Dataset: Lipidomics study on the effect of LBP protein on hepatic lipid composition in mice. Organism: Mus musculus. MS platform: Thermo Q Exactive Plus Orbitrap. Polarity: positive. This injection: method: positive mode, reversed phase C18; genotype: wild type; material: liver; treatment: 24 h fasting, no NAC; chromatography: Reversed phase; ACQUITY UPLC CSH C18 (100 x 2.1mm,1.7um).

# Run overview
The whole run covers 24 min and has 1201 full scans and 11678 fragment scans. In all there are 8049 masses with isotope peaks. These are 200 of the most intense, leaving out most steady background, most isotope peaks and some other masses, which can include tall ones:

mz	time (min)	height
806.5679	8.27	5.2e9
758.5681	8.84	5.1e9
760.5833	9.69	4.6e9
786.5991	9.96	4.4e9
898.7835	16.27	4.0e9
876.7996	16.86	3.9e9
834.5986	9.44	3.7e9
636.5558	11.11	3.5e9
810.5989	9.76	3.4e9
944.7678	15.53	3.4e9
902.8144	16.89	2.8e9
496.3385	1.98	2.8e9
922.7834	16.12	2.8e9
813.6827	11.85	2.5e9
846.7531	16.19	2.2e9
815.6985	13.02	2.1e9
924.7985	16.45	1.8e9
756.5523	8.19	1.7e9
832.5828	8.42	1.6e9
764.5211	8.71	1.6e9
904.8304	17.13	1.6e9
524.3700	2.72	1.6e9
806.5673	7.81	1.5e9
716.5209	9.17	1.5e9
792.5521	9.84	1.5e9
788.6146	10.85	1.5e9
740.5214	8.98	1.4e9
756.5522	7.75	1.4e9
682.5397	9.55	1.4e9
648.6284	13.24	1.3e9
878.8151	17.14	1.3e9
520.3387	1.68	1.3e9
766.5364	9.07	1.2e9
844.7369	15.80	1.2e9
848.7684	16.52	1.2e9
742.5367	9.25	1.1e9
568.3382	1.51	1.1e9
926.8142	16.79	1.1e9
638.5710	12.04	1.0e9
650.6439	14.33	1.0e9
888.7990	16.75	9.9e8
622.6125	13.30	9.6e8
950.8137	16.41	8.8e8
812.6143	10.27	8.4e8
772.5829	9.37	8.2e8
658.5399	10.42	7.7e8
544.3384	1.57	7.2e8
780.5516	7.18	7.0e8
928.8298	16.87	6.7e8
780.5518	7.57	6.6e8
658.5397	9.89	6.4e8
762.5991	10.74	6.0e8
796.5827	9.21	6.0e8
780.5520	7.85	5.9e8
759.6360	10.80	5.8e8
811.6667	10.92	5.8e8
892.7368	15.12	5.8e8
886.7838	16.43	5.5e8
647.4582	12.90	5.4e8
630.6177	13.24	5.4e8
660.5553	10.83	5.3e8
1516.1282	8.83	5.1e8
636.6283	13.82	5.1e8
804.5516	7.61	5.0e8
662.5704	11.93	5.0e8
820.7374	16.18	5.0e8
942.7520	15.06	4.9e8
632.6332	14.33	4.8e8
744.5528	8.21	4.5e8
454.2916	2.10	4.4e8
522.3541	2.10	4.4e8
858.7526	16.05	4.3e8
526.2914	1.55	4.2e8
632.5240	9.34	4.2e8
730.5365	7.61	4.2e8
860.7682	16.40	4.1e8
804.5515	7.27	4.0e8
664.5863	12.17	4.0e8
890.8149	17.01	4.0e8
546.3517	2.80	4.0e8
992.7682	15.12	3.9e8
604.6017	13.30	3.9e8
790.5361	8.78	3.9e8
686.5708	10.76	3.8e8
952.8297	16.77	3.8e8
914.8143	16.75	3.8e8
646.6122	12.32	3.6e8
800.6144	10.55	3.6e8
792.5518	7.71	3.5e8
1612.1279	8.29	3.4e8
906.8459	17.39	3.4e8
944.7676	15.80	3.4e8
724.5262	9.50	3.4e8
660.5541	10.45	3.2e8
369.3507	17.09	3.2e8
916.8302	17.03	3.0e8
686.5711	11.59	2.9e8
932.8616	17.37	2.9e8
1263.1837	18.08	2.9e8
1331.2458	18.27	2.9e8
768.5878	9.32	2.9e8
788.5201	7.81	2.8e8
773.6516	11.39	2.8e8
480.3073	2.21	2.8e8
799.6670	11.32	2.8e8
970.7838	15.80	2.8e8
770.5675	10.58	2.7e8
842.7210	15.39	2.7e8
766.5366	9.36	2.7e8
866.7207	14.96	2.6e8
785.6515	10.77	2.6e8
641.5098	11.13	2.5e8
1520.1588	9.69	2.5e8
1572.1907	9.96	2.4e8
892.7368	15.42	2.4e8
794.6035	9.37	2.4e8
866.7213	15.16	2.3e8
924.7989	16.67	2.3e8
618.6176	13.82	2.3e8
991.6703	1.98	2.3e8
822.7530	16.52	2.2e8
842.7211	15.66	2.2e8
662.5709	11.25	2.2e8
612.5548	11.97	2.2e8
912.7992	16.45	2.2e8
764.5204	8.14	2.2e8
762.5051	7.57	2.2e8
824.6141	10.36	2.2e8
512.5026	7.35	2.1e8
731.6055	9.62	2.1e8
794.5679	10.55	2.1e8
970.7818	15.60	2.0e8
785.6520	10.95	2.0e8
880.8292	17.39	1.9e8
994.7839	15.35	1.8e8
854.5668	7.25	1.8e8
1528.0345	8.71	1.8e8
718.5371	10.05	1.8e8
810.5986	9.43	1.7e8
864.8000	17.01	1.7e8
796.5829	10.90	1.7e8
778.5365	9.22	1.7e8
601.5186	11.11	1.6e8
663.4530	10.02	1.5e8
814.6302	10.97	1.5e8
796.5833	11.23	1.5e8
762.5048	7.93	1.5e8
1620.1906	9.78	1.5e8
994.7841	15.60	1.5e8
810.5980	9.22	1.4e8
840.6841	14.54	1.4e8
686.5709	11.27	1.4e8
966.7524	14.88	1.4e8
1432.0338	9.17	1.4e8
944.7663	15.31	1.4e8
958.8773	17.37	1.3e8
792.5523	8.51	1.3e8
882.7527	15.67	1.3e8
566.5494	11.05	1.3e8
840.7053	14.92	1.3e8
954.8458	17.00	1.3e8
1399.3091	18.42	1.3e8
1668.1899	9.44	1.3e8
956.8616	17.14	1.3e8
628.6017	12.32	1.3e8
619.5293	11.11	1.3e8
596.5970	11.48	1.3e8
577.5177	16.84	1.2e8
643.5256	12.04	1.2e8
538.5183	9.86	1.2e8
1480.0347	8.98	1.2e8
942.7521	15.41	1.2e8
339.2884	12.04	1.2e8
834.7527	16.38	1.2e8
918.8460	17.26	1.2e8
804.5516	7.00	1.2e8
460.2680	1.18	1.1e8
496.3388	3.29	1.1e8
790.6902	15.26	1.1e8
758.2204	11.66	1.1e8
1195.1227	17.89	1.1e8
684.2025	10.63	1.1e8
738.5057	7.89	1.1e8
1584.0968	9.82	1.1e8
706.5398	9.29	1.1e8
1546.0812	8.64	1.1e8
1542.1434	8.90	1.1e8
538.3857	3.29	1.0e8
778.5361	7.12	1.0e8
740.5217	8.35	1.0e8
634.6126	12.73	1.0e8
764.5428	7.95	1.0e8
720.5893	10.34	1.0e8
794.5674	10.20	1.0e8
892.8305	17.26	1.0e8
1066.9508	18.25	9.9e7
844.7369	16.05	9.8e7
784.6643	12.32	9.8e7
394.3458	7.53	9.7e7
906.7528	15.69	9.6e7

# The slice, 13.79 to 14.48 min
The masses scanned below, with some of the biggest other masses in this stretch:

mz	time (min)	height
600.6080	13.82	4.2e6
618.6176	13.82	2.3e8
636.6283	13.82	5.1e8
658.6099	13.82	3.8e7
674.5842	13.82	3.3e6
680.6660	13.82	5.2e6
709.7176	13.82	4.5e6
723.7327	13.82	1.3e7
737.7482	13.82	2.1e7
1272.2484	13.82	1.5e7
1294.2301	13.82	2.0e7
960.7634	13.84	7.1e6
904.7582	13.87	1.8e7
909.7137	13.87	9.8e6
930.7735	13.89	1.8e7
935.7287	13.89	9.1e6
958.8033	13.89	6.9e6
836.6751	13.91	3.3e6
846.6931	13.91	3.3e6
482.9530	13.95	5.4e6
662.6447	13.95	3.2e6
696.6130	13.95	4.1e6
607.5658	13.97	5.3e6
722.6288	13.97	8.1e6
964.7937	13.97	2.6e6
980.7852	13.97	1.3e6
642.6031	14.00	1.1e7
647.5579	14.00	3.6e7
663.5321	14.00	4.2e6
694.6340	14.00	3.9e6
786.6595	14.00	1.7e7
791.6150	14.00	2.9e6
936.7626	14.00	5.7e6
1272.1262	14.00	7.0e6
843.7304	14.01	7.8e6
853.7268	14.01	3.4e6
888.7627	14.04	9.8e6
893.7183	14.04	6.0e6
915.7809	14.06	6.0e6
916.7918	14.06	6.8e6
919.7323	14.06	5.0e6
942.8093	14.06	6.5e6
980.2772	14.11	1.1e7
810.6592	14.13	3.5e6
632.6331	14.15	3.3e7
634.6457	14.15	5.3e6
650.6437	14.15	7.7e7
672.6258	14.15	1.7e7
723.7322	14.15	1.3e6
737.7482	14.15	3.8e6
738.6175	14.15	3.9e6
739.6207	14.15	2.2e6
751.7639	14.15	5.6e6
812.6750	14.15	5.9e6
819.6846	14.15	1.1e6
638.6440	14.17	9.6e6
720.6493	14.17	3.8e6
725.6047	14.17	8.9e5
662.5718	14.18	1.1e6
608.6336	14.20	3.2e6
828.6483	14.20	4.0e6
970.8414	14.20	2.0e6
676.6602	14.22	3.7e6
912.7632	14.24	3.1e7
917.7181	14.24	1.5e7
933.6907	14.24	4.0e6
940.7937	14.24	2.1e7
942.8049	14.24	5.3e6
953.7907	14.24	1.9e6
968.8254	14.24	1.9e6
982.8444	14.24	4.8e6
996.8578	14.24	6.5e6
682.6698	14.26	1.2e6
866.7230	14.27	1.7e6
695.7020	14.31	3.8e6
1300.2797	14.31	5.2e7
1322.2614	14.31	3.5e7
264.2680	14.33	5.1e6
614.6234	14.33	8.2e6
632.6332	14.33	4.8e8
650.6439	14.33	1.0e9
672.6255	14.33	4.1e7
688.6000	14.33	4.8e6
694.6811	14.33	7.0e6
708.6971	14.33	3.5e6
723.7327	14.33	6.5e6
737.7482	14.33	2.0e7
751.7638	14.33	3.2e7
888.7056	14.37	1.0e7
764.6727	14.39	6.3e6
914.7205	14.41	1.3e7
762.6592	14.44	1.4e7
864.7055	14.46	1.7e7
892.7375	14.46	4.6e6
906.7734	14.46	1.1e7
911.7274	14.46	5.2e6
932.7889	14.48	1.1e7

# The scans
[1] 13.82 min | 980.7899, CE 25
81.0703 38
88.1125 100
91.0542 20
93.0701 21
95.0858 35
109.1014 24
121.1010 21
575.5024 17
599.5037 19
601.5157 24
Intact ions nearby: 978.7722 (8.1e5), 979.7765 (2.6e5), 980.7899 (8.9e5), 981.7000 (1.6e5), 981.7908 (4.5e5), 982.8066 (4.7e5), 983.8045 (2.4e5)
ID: By mass alone: 121.1010 C9H13+, 109.1014 C8H13+, 95.0858 C7H11+, 93.0701 C7H9+, 91.0542 C7H7+, 88.1125 C5H14N+, 81.0703 C6H9+. Commonly read as 91.0542 (benzyl or tropylium), though other structures fit. No formula scored well. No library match.

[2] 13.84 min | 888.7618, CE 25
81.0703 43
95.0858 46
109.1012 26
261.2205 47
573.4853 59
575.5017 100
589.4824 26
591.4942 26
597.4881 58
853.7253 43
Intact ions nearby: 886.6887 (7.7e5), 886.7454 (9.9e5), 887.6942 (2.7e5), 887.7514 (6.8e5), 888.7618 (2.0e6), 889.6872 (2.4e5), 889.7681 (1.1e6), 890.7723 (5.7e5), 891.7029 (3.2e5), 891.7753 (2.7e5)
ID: Best ion formula, uncertain: C55H102NO7+.
Peak formulas, by exact mass:
- m/z 589.4824 C37H65O5+
- m/z 575.5017 C37H67O4+
- m/z 109.1012 C8H13+
- m/z 95.0858 C7H11+
- m/z 81.0703 C6H9+

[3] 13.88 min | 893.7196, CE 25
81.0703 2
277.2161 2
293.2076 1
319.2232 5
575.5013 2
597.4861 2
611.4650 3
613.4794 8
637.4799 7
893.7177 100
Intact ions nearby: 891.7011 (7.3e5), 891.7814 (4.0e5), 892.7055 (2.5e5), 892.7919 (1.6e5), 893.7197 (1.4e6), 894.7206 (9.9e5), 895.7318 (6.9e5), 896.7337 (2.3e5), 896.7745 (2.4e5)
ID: Best ion formula, uncertain: C55H98NaO7+.
Peak formulas, by exact mass:
- m/z 893.7177 C55H98NaO7+ (precursor)
- m/z 637.4799 C39H66NaO5+
- m/z 613.4794 C37H66NaO5+
- m/z 611.4650 C37H64NaO5+
- m/z 575.5013 C35H68NaO4+
- m/z 277.2161 C18H29O2+
- m/z 81.0703 C6H9+

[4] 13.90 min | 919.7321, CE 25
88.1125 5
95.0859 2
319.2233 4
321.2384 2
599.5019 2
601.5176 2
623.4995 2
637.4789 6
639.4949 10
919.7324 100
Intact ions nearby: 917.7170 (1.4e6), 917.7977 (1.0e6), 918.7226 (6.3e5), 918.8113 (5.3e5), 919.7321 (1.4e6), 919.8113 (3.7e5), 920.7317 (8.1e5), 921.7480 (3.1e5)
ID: Best ion formula, uncertain: C57H100NaO7+.
Peak formulas, by exact mass:
- m/z 919.7324 C57H100NaO7+ (precursor)
- m/z 639.4949 C39H68NaO5+
- m/z 637.4789 C39H66NaO5+
- m/z 623.4995 C39H68NaO4+
- m/z 95.0859 C7H11+

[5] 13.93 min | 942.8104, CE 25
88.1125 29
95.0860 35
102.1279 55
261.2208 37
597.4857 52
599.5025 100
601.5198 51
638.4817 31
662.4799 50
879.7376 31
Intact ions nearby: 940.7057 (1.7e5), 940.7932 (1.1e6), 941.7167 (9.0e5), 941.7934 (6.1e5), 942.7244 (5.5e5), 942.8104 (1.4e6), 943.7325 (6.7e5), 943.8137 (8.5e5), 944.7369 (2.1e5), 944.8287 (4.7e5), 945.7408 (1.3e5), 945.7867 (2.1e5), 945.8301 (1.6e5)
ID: By mass alone: 102.1279 C6H16N+, 95.0860 C7H11+, 88.1125 C5H14N+. No formula scored well. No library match.

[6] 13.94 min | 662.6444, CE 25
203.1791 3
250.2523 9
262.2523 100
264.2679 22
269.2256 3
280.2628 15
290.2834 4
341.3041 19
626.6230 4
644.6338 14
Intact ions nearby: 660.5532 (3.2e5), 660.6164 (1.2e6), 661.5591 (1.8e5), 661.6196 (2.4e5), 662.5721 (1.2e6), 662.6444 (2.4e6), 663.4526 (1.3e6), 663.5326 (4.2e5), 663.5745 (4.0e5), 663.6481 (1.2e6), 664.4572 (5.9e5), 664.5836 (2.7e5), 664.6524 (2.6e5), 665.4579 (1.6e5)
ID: Tentatively the lipid Cer 43:2;O2 (C43H83NO3, [M+H]+). Confidence 0.66.
Peak formulas, by exact mass:
- m/z 644.6338 C43H82NO2+ (loss of H2O)
- m/z 626.6230 C43H80NO+ (loss of 2 H2O)
- m/z 341.3041 C21H41O3+
- m/z 280.2628 C18H34NO+
- m/z 264.2679 C18H34N+
- m/z 262.2523 C18H32N+
- m/z 250.2523 C17H32N+

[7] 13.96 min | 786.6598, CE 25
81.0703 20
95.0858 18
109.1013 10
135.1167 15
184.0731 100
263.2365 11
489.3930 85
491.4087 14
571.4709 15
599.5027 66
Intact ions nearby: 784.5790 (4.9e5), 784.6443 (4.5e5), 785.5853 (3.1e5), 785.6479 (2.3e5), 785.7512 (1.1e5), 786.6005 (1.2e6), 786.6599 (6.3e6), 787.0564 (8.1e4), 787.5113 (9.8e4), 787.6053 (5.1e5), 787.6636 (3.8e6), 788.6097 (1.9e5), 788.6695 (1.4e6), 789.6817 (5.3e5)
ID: triacylglycerol; TG 46:5; C49H84O6; [M+NH4]+.
Peak formulas, by exact mass:
- m/z 599.5027 C39H67O4+
- m/z 571.4709 C37H63O4+
- m/z 491.4087 C31H55O4+
- m/z 489.3930 C31H53O4+
- m/z 263.2365 C18H31O+
- m/z 135.1167 C10H15+
- m/z 109.1013 C8H13+
- m/z 95.0858 C7H11+
- m/z 81.0703 C6H9+

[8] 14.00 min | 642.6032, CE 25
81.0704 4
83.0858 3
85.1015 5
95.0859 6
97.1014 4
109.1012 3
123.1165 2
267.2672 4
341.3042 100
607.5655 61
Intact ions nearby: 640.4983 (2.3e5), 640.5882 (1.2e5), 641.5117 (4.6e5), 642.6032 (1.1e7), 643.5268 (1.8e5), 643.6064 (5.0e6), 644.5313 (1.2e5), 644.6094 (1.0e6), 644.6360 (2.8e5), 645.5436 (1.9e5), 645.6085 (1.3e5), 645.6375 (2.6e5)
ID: Lipid: DG 18:0_18:0 (C39H76O5, [M+NH4]+). Branching and the place of the chain on the backbone are not determined.
Peak formulas, by exact mass:
- m/z 607.5655 C39H75O4+ (loss of H2O + NH3)
- m/z 341.3042 C21H41O3+
- m/z 95.0859 C7H11+
- m/z 85.1015 C6H13+
- m/z 81.0704 C6H9+

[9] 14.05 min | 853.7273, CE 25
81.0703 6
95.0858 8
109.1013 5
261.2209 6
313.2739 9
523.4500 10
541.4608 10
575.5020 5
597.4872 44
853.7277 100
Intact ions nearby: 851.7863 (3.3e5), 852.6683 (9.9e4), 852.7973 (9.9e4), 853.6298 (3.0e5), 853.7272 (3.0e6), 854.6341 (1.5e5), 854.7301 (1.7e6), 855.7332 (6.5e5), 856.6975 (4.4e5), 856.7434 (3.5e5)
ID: Best ion formula, uncertain: C55H97O6+. Confidence 0.69.
Peak formulas, by exact mass:
- m/z 853.7277 C55H97O6+ (precursor)
- m/z 597.4872 C39H65O4+
- m/z 575.5020 C37H67O4+
- m/z 541.4608 C36H61O3+
- m/z 523.4500 C36H59O2+
- m/z 313.2739 C19H37O3+
- m/z 261.2209 C18H29O+
- m/z 109.1013 C8H13+
- m/z 95.0858 C7H11+
- m/z 81.0703 C6H9+

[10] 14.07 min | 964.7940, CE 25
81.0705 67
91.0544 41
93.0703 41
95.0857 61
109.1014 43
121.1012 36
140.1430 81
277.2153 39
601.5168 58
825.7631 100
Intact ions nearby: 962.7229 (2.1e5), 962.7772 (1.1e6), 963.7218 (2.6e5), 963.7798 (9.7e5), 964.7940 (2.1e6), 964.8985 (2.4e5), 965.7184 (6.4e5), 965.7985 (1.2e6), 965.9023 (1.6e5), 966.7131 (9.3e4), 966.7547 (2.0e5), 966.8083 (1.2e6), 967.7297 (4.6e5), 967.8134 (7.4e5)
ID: Best ion formula, uncertain: C59H107NNaO7+. Another ion of the same compound would help confirm this. Confidence 0.80.
Peak formulas, by exact mass:
- m/z 601.5168 C37H70NaO4+
- m/z 277.2153 C16H30NaO2+
- m/z 140.1430 C9H18N+
- m/z 121.1012 C9H13+
- m/z 109.1014 C8H13+
- m/z 95.0857 C7H11+
- m/z 93.0703 C7H9+
- m/z 91.0544 C7H7+
- m/z 81.0705 C6H9+

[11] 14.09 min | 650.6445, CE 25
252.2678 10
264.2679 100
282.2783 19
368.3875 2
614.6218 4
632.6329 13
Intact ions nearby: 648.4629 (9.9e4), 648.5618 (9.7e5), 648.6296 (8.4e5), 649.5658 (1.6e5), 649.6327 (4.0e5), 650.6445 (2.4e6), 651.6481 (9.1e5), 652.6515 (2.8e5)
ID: Cer 18:1;O2/24:0, C42H83NO3, [M+H]+; ceramide by its class-specific fragments.
Peak formulas, by exact mass:
- m/z 632.6329 C42H82NO2+ (loss of H2O)
- m/z 614.6218 C42H80NO+ (loss of 2 H2O)
- m/z 282.2783 C18H36NO+
- m/z 264.2679 C18H34N+

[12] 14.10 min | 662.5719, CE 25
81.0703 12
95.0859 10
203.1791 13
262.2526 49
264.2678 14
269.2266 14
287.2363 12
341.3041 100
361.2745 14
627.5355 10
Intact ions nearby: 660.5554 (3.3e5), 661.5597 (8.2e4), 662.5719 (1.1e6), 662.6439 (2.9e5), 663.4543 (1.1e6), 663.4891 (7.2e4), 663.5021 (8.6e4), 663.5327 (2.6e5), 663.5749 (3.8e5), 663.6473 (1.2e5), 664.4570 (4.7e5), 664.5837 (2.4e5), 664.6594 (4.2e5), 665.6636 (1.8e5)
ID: Best ion formula, uncertain: C41H76NO5+. Confidence 0.87. Likely class: Glycerolipids.
Peak formulas, by exact mass:
- m/z 627.5355 C41H71O4+ (loss of H2O + NH3)
- m/z 361.2745 C23H37O3+
- m/z 341.3041 C21H41O3+
- m/z 287.2363 C20H31O+
- m/z 269.2266 C20H29+
- m/z 262.2526 C18H32N+
- m/z 203.1791 C15H23+
- m/z 95.0859 C7H11+
- m/z 81.0703 C6H9+

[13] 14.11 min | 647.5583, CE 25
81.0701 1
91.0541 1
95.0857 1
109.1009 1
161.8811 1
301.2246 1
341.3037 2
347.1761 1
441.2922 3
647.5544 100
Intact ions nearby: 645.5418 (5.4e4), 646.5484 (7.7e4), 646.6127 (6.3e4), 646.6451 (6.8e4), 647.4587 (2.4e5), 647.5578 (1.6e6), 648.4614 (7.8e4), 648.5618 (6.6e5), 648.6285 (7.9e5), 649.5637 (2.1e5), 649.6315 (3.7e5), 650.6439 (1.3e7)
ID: Comes out with scan 8, and together they fit one molecule, C39H76O5, as [M+NH4]+ there and [M+Na]+ here. From this scan alone: By mass alone: 109.1009 C8H13+, 95.0857 C7H11+, 91.0541 C7H7+, 81.0701 C6H9+. Commonly read as 91.0541 (benzyl or tropylium), though other structures fit. No formula scored well. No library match.

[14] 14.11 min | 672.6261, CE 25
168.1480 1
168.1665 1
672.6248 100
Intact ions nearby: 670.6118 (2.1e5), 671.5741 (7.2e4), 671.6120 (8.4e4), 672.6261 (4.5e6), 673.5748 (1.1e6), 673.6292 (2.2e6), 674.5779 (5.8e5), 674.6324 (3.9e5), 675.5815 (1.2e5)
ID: Elutes with scan 11, and the two masses fit one molecule, C42H83NO3, as [M+H]+ there and [M+Na]+ here. That would make the ion C42H83NNaO3+.

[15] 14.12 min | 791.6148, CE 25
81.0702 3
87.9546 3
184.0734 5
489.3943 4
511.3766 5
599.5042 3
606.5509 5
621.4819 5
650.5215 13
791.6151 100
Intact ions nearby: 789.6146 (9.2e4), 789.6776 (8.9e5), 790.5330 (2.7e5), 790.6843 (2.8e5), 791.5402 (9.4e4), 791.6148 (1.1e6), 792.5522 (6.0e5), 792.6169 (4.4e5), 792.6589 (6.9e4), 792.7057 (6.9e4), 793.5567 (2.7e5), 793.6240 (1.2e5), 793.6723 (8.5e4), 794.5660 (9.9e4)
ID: Appears at about the same time as scan 7, and together they fit one molecule, C49H84O6, as [M+NH4]+ there and [M+Na]+ here. From this scan alone: By mass alone: 81.0702 C6H9+. No formula scored well. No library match.

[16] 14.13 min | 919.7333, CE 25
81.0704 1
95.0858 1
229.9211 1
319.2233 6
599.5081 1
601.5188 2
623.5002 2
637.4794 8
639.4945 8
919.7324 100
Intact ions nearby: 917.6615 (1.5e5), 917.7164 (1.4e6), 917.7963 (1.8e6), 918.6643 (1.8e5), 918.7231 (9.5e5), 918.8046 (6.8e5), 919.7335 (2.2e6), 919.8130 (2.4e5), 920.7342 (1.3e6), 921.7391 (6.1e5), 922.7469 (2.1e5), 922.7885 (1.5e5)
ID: Best ion formula, uncertain: C57H100NaO7+.
Peak formulas, by exact mass:
- m/z 919.7324 C57H100NaO7+ (precursor)
- m/z 639.4945 C39H68NaO5+
- m/z 637.4794 C39H66NaO5+
- m/z 623.5002 C39H68NaO4+
- m/z 95.0858 C7H11+
- m/z 81.0704 C6H9+

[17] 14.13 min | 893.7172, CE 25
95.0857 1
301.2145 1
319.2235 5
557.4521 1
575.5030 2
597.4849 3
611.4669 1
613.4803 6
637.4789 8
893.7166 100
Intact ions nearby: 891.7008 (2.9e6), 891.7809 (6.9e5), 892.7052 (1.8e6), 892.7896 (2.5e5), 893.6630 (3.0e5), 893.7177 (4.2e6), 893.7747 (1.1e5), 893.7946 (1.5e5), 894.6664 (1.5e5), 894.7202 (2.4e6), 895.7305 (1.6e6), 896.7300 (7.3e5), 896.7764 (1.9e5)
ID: By mass alone: 95.0857 C7H11+. No formula scored well. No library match.

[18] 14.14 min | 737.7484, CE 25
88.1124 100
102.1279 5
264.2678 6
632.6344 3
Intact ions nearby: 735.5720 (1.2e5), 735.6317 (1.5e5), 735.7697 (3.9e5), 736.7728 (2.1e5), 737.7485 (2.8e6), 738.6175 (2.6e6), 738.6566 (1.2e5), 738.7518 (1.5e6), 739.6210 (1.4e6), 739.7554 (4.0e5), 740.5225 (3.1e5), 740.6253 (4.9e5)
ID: Formula candidates: C47H97N2O3+, score 0.85. Top candidate: [M+H]+ of C47H96N2O3. If C47H97N2O3+: fragments: 102.1279 C6H16N+, 88.1124 C5H14N+. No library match.

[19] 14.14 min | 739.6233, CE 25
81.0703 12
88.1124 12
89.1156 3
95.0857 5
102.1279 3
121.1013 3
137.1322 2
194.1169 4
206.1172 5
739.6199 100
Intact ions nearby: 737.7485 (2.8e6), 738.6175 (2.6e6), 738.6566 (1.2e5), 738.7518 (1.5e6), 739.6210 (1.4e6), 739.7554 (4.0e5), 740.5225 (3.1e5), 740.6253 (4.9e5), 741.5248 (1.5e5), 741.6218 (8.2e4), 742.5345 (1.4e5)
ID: By mass alone: 137.1322 C10H17+, 121.1013 C9H13+, 102.1279 C6H16N+, 95.0857 C7H11+, 88.1124 C5H14N+, 81.0703 C6H9+. No formula scored well. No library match.

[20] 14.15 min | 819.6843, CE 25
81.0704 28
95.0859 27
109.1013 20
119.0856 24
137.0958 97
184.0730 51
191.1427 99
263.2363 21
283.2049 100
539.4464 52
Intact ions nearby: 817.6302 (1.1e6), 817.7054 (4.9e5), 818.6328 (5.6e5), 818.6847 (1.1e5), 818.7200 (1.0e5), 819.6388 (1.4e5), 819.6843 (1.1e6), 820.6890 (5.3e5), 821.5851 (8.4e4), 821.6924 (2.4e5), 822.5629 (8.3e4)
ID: By mass alone: 119.0856 C9H11+, 109.1013 C8H13+, 95.0859 C7H11+, 81.0704 C6H9+. No formula scored well. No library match.

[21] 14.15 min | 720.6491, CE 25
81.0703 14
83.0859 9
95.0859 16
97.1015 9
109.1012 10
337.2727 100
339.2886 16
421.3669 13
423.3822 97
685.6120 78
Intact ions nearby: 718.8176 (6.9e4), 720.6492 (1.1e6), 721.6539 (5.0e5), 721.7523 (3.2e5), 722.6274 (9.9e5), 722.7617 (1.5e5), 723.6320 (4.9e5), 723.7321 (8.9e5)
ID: The fragments point to diacylglycerol: DG 18:2_24:1, C45H82O5, [M+NH4]+.
Peak formulas, by exact mass:
- m/z 685.6120 C45H81O4+ (loss of H2O + NH3)
- m/z 423.3822 C27H51O3+
- m/z 421.3669 C27H49O3+
- m/z 339.2886 C21H39O3+
- m/z 109.1012 C8H13+
- m/z 97.1015 C7H13+
- m/z 95.0859 C7H11+
- m/z 83.0859 C6H11+
- m/z 81.0703 C6H9+

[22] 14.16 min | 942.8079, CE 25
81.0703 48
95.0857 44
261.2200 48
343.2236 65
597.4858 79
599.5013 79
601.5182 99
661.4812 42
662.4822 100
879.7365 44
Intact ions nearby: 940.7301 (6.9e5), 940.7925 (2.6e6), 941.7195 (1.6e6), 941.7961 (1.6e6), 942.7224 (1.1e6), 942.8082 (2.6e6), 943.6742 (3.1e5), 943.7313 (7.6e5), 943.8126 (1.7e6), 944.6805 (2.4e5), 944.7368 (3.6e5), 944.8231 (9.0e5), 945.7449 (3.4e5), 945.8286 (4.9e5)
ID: Best ion formula, uncertain: C59H108NO7+. This scan alone may not settle the call.

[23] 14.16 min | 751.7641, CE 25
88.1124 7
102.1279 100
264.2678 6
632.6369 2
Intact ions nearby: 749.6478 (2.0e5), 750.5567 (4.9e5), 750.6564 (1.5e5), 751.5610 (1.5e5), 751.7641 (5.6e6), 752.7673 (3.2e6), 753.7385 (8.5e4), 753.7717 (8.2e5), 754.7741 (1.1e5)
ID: By mass alone: 102.1279 C6H16N+, 88.1124 C5H14N+. Formula candidates: C48H99N2O3+, score 0.44. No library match.

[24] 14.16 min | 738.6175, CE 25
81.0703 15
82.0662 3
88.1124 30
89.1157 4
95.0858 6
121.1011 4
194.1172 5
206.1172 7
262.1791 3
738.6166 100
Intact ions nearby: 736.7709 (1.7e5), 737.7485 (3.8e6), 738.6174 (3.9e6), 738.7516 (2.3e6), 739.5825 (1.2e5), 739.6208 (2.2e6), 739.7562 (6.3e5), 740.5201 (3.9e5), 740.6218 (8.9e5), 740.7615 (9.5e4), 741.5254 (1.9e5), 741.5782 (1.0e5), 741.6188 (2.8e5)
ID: By mass alone: 121.1011 C9H13+, 95.0858 C7H11+, 88.1124 C5H14N+, 81.0703 C6H9+. No formula scored well. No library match.

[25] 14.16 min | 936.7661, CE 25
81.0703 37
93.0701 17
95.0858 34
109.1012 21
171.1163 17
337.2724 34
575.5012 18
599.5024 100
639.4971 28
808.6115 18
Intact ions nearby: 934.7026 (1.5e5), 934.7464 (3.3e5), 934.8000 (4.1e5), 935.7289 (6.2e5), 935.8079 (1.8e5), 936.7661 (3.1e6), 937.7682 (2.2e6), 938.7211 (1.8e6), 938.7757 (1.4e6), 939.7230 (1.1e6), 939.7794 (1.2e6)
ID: By mass alone: 109.1012 C8H13+, 95.0858 C7H11+, 93.0701 C7H9+, 81.0703 C6H9+. No formula scored well. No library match.

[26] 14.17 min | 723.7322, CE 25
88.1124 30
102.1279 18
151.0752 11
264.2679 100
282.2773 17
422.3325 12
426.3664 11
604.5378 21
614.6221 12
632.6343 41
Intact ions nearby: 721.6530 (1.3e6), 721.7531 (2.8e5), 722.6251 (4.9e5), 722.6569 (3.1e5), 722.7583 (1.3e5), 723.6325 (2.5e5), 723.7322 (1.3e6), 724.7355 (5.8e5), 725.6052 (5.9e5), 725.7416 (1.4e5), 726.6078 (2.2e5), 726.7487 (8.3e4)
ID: Best ion formula, uncertain: C46H95N2O3+. Confidence 0.64.
Peak formulas, by exact mass:
- m/z 264.2679 C18H34N+
- m/z 151.0752 C9H11O2+
- m/z 102.1279 C6H16N+
- m/z 88.1124 C5H14N+

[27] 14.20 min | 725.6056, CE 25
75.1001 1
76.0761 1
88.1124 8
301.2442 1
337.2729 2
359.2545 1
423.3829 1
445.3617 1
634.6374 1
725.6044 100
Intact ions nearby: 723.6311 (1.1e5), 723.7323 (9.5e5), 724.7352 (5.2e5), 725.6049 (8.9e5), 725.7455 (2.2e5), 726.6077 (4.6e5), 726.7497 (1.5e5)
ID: Comes out with scan 21, and together they fit one molecule, C45H82O5, as [M+NH4]+ there and [M+Na]+ here. That would make the ion C45H82NaO5+.

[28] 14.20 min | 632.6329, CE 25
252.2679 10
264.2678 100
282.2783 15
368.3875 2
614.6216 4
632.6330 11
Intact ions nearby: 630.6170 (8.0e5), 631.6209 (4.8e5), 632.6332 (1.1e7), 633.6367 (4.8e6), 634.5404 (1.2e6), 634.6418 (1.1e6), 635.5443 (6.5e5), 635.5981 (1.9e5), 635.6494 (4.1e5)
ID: Elutes with scan 11, and together they fit one molecule, C42H83NO3, as [M+H]+ there and [M+H-H2O]+ here. That would make the ion C42H82NO2+.

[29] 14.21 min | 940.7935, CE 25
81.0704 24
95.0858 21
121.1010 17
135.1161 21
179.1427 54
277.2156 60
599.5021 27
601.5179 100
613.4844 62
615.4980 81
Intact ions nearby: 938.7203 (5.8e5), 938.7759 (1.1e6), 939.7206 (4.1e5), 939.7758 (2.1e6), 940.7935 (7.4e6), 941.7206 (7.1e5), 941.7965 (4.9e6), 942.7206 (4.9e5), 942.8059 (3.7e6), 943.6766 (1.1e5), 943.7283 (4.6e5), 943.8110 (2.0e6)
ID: Best ion formula, uncertain: C59H106NO7+.
Peak formulas, by exact mass:
- m/z 615.4980 C39H67O5+
- m/z 613.4844 C39H65O5+
- m/z 601.5179 C39H69O4+
- m/z 599.5021 C39H67O4+
- m/z 277.2156 C18H29O2+
- m/z 179.1427 C12H19O+
- m/z 135.1161 C10H15+
- m/z 121.1010 C9H13+
- m/z 95.0858 C7H11+
- m/z 81.0704 C6H9+

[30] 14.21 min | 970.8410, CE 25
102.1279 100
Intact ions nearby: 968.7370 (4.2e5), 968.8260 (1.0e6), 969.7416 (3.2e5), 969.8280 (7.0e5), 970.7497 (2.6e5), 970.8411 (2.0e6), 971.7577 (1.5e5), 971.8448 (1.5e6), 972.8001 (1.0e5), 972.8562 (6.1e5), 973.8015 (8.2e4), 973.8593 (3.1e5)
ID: Best ion formula, uncertain: C61H112NO7+. Confidence 0.52.

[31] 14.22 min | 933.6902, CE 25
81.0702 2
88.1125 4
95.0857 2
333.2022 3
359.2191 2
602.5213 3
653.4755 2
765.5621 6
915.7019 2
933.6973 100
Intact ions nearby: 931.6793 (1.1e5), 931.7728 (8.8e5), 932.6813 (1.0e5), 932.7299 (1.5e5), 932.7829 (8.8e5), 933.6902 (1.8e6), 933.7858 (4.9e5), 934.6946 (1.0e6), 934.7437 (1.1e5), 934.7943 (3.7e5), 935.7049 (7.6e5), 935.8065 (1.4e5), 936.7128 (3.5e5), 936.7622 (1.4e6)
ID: The ion is C55H99KNaO7+. Another ion of the same compound would help confirm this. Confidence 0.90.
Peak formulas, by exact mass:
- m/z 933.6973 C55H99KNaO7+ (precursor)
- m/z 602.5213 C41H71K+•
- m/z 95.0857 C7H11+
- m/z 81.0702 C6H9+

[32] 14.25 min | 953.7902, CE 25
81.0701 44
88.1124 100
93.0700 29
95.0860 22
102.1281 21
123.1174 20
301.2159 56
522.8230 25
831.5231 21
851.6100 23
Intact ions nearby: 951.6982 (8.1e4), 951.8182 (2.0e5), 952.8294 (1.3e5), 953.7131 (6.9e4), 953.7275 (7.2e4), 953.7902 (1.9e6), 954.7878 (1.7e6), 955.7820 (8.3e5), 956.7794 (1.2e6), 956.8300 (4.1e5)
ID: Best ion formula, uncertain: C59H105N2O7+. Another ion of the same compound would help confirm this. Confidence 0.87.
Peak formulas, by exact mass:
- m/z 301.2159 C20H29O2+
- m/z 123.1174 C9H15+
- m/z 102.1281 C6H16N+
- m/z 95.0860 C7H11+
- m/z 93.0700 C7H9+
- m/z 88.1124 C5H14N+
- m/z 81.0701 C6H9+

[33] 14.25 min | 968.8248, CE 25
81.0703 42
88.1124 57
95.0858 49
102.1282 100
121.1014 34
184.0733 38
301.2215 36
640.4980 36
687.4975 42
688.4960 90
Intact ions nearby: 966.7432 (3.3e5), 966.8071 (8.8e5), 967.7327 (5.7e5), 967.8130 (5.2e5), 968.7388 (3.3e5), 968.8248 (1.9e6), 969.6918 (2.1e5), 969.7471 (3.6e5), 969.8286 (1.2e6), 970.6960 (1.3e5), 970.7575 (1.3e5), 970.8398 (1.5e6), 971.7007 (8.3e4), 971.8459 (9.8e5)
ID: By mass alone: 121.1014 C9H13+, 102.1282 C6H16N+, 95.0858 C7H11+, 88.1124 C5H14N+, 81.0703 C6H9+. No formula scored well. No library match.

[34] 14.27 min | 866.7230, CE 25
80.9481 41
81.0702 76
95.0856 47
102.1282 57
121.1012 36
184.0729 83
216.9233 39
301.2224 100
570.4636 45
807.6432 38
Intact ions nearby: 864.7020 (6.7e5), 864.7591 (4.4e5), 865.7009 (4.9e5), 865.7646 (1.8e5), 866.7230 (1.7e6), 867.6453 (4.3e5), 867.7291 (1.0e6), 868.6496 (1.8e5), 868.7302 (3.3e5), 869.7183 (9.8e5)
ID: By mass alone: 121.1012 C9H13+, 102.1282 C6H16N+, 95.0856 C7H11+, 81.0702 C6H9+. No formula scored well. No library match.

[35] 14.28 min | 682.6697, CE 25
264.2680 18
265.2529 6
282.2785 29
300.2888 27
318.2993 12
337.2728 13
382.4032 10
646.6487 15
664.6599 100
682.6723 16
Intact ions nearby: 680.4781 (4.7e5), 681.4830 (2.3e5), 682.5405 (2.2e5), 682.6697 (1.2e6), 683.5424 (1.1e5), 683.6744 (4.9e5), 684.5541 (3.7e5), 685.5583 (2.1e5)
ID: C43H88NO4+; most likely C43H87NO4 as [M+H]+. No structure assigned. Confidence 0.96. Likely class: Sphingolipids.
Peak formulas, by exact mass:
- m/z 682.6723 C43H88NO4+ (precursor)
- m/z 664.6599 C43H86NO3+ (loss of H2O)
- m/z 646.6487 C43H84NO2+ (loss of 2 H2O)
- m/z 337.2728 C21H37O3+
- m/z 318.2993 C18H40NO3+
- m/z 300.2888 C18H38NO2+
- m/z 282.2785 C18H36NO+
- m/z 265.2529 C18H33O+
- m/z 264.2680 C18H34N+

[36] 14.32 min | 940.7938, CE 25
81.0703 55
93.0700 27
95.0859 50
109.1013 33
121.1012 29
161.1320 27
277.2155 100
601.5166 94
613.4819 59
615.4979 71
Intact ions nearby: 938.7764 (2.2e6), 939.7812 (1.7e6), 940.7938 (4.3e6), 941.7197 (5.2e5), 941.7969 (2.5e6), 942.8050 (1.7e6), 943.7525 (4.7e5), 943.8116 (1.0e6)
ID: Best ion formula, uncertain: C59H106NO7+.
Peak formulas, by exact mass:
- m/z 615.4979 C39H67O5+
- m/z 613.4819 C39H65O5+
- m/z 277.2155 C18H29O2+
- m/z 161.1320 C12H17+
- m/z 121.1012 C9H13+
- m/z 109.1013 C8H13+
- m/z 95.0859 C7H11+
- m/z 93.0700 C7H9+
- m/z 81.0703 C6H9+

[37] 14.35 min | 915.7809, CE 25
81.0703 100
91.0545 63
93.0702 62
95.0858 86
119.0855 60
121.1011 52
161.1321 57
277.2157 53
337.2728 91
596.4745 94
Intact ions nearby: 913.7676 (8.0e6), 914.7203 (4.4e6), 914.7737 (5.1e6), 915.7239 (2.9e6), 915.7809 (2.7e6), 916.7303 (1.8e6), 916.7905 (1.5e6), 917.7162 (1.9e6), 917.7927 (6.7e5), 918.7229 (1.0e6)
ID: The ion is C57H104NO7+. Confidence 0.93. Likely class: Glycerolipids. What was isolated is the M+1 isotope of that ion. The spectrum may be mixed.

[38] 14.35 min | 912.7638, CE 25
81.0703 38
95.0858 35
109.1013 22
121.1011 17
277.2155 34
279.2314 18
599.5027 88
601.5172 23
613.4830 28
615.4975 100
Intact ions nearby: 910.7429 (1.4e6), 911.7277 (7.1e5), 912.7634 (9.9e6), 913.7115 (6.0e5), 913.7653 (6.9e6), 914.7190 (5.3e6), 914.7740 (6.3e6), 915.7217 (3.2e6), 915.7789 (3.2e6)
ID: Best ion formula, uncertain: C57H102NO7+.
Peak formulas, by exact mass:
- m/z 615.4975 C39H67O5+
- m/z 613.4830 C39H65O5+
- m/z 599.5027 C39H67O4+
- m/z 279.2314 C18H31O2+
- m/z 277.2155 C18H29O2+
- m/z 121.1011 C9H13+
- m/z 109.1013 C8H13+
- m/z 95.0858 C7H11+
- m/z 81.0703 C6H9+

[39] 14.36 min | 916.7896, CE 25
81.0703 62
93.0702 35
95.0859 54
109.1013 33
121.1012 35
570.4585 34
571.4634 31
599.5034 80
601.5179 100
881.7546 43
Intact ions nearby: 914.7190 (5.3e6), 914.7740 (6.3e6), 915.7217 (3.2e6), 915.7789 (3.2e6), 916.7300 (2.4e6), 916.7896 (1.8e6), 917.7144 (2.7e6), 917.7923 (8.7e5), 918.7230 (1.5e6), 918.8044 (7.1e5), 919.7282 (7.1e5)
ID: Best ion formula, uncertain: C57H104NO7+. The spectrum may be mixed.

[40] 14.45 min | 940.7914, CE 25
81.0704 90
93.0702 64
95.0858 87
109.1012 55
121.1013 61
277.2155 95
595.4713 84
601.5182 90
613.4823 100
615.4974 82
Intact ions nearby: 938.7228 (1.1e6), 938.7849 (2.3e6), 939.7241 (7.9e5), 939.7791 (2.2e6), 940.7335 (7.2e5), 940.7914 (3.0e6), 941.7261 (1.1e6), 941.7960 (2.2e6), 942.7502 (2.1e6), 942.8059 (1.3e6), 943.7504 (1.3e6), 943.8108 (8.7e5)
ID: Best ion formula, uncertain: C59H106NO7+. This scan alone may not settle the call. Confidence 0.81.
Peak formulas, by exact mass:
- m/z 615.4974 C39H67O5+
- m/z 613.4823 C39H65O5+
- m/z 601.5182 C39H69O4+
- m/z 595.4713 C39H63O4+
- m/z 277.2155 C18H29O2+
- m/z 121.1013 C9H13+
- m/z 109.1012 C8H13+
- m/z 95.0858 C7H11+
- m/z 93.0702 C7H9+
- m/z 81.0704 C6H9+

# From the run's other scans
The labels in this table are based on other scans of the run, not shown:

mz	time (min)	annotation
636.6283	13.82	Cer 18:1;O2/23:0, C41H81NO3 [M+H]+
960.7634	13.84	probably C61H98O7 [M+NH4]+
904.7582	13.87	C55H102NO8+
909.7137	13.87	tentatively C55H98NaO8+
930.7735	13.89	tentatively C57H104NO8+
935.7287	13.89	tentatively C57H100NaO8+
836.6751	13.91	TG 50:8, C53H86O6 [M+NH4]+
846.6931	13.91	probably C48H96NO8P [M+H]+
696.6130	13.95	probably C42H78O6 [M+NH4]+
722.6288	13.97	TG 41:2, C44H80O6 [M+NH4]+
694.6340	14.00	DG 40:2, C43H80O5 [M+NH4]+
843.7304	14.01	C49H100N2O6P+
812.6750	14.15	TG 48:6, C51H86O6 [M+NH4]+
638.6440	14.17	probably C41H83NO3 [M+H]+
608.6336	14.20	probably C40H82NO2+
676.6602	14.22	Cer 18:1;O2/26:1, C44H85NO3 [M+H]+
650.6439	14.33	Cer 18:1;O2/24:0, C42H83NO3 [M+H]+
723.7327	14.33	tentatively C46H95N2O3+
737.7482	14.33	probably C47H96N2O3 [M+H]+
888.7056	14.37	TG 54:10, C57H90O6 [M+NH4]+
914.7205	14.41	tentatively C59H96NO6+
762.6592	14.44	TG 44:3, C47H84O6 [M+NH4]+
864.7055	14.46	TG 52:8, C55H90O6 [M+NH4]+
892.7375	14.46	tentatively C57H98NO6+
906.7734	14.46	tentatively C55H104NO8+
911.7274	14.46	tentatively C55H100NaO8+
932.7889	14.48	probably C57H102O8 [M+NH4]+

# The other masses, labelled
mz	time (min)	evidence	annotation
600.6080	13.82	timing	probably [M+H-2H2O]+ of the molecule that gives 636.6283 (Cer 18:1;O2/23:0)
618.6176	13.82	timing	probably [M+H-H2O]+ of the molecule that gives 636.6283 (Cer 18:1;O2/23:0)
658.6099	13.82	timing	probably [M+Na]+ of the molecule that gives 636.6283 (Cer 18:1;O2/23:0)
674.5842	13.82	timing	probably [M+K]+ of the molecule that gives 636.6283 (Cer 18:1;O2/23:0)
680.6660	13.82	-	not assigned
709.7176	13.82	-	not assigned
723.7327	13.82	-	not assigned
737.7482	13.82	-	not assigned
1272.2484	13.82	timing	probably [2M+H]+ of the molecule that gives 636.6283 (Cer 18:1;O2/23:0)
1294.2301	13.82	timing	probably [2M+Na]+ of the molecule that gives 636.6283 (Cer 18:1;O2/23:0)
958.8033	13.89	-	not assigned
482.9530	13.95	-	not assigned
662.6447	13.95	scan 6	tentatively Cer 43:2;O2, C43H83NO3 [M+H]+
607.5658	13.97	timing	probably [M+H-H2O]+ of the molecule that gives 642.6031 (DG 18:0_18:0)
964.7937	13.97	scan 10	tentatively C59H107NNaO7+
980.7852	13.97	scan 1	not assigned
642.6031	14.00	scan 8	DG 18:0_18:0, C39H76O5 [M+NH4]+
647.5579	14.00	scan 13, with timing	probably [M+Na]+ of the molecule that gives 642.6031 (DG 18:0_18:0)
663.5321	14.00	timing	probably [M+K]+ of the molecule that gives 642.6031 (DG 18:0_18:0)
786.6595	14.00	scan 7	TG 46:5, C49H84O6 [M+NH4]+
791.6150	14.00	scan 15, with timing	probably [M+Na]+ of the molecule that gives 786.6595 (TG 46:5)
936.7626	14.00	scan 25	not assigned
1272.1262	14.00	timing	probably [2M+Na]+ of the molecule that gives 642.6031 (DG 18:0_18:0)
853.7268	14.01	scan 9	tentatively C55H97O6+
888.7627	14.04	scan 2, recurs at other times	tentatively C55H102NO7+ (perhaps background, or a peak's tail)
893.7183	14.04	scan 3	tentatively C55H98NaO7+
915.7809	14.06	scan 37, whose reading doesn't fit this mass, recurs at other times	not assigned (perhaps background, or a peak's tail)
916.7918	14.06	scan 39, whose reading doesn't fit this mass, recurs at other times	not assigned (perhaps background, or a peak's tail)
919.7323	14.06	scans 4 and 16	tentatively C57H100NaO7+
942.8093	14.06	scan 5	not assigned
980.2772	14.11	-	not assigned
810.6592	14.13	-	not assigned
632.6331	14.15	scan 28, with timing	probably [M+H-H2O]+ of the molecule that gives 650.6437 (Cer 18:1;O2/24:0)
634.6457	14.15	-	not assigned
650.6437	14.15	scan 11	Cer 18:1;O2/24:0, C42H83NO3 [M+H]+
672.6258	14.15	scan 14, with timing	probably [M+Na]+ of the molecule that gives 650.6437 (Cer 18:1;O2/24:0)
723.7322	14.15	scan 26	tentatively C46H95N2O3+
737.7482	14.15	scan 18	not assigned
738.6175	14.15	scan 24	not assigned
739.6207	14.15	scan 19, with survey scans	probably an isotope peak of 738.6175
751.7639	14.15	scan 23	not assigned
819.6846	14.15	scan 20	not assigned
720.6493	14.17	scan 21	DG 18:2_24:1, C45H82O5 [M+NH4]+
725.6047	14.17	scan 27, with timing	probably [M+Na]+ of the molecule that gives 720.6493 (DG 18:2_24:1)
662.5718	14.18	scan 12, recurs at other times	tentatively C41H76NO5+ (perhaps background, or a peak's tail)
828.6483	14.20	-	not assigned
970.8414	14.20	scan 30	tentatively C61H112NO7+
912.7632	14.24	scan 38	tentatively C57H102NO7+, which with 917.7181 fits [M+NH4]+ of C57H98O7
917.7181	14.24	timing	probably [M+Na]+ of the molecule that gives 912.7632 (tentatively C57H98O7)
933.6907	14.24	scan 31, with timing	probably C55H99KNaO7+, though it may just be [M+K]+ of the molecule that gives 912.7632 (tentatively C57H98O7)
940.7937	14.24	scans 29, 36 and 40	tentatively C59H106NO7+
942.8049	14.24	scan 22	tentatively C59H108NO7+
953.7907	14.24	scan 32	tentatively C59H105N2O7+
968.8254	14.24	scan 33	not assigned
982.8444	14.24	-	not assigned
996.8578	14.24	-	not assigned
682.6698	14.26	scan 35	probably C43H87NO4 [M+H]+
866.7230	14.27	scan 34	not assigned
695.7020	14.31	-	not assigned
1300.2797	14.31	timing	probably [2M+H]+ of the molecule that gives 650.6439 (Cer 18:1;O2/24:0)
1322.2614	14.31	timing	probably [2M+Na]+ of the molecule that gives 650.6439 (Cer 18:1;O2/24:0)
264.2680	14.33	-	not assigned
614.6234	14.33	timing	probably [M+H-2H2O]+ of the molecule that gives 650.6439 (Cer 18:1;O2/24:0)
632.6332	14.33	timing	probably [M+H-H2O]+ of the molecule that gives 650.6439 (Cer 18:1;O2/24:0)
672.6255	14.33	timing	probably [M+Na]+ of the molecule that gives 650.6439 (Cer 18:1;O2/24:0)
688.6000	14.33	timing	probably [M+K]+ of the molecule that gives 650.6439 (Cer 18:1;O2/24:0)
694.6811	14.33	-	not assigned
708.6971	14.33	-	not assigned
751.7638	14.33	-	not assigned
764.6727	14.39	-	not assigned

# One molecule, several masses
- At 13.82 min, 7 masses probably come from one molecule, Cer 18:1;O2/23:0 (C41H81NO3): 636.6283 [M+H]+, 658.6099 [M+Na]+, 674.5842 [M+K]+, 618.6176 [M+H-H2O]+, 600.6080 [M+H-2H2O]+, 1272.2484 [2M+H]+ and 1294.2301 [2M+Na]+.
- At 14.00 min, 2 masses probably come from one molecule, TG 46:5 (C49H84O6): 786.6595 [M+NH4]+ and 791.6150 [M+Na]+.
- At 14.00 min, 5 masses probably come from one molecule, DG 18:0_18:0 (C39H76O5): 642.6031 [M+NH4]+, 647.5579 [M+Na]+, 663.5321 [M+K]+, 607.5658 [M+H-H2O]+ and 1272.1262 [2M+Na]+.
- At 14.15 min, 3 masses probably come from one molecule, Cer 18:1;O2/24:0 (C42H83NO3): 650.6437 [M+H]+, 672.6258 [M+Na]+ and 632.6331 [M+H-H2O]+.
- At 14.17 min, 2 masses probably come from one molecule, DG 18:2_24:1 (C45H82O5): 720.6493 [M+NH4]+ and 725.6047 [M+Na]+.
- At 14.24 min, 2 masses probably come from one molecule, C57H98O7: 912.7632 [M+NH4]+ and 917.7181 [M+Na]+.
- At 14.33 min, 7 masses probably come from one molecule, Cer 18:1;O2/24:0 (C42H83NO3): 650.6439 [M+H]+, 672.6255 [M+Na]+, 688.6000 [M+K]+, 632.6332 [M+H-H2O]+, 614.6234 [M+H-2H2O]+, 1300.2797 [2M+H]+ and 1322.2614 [2M+Na]+.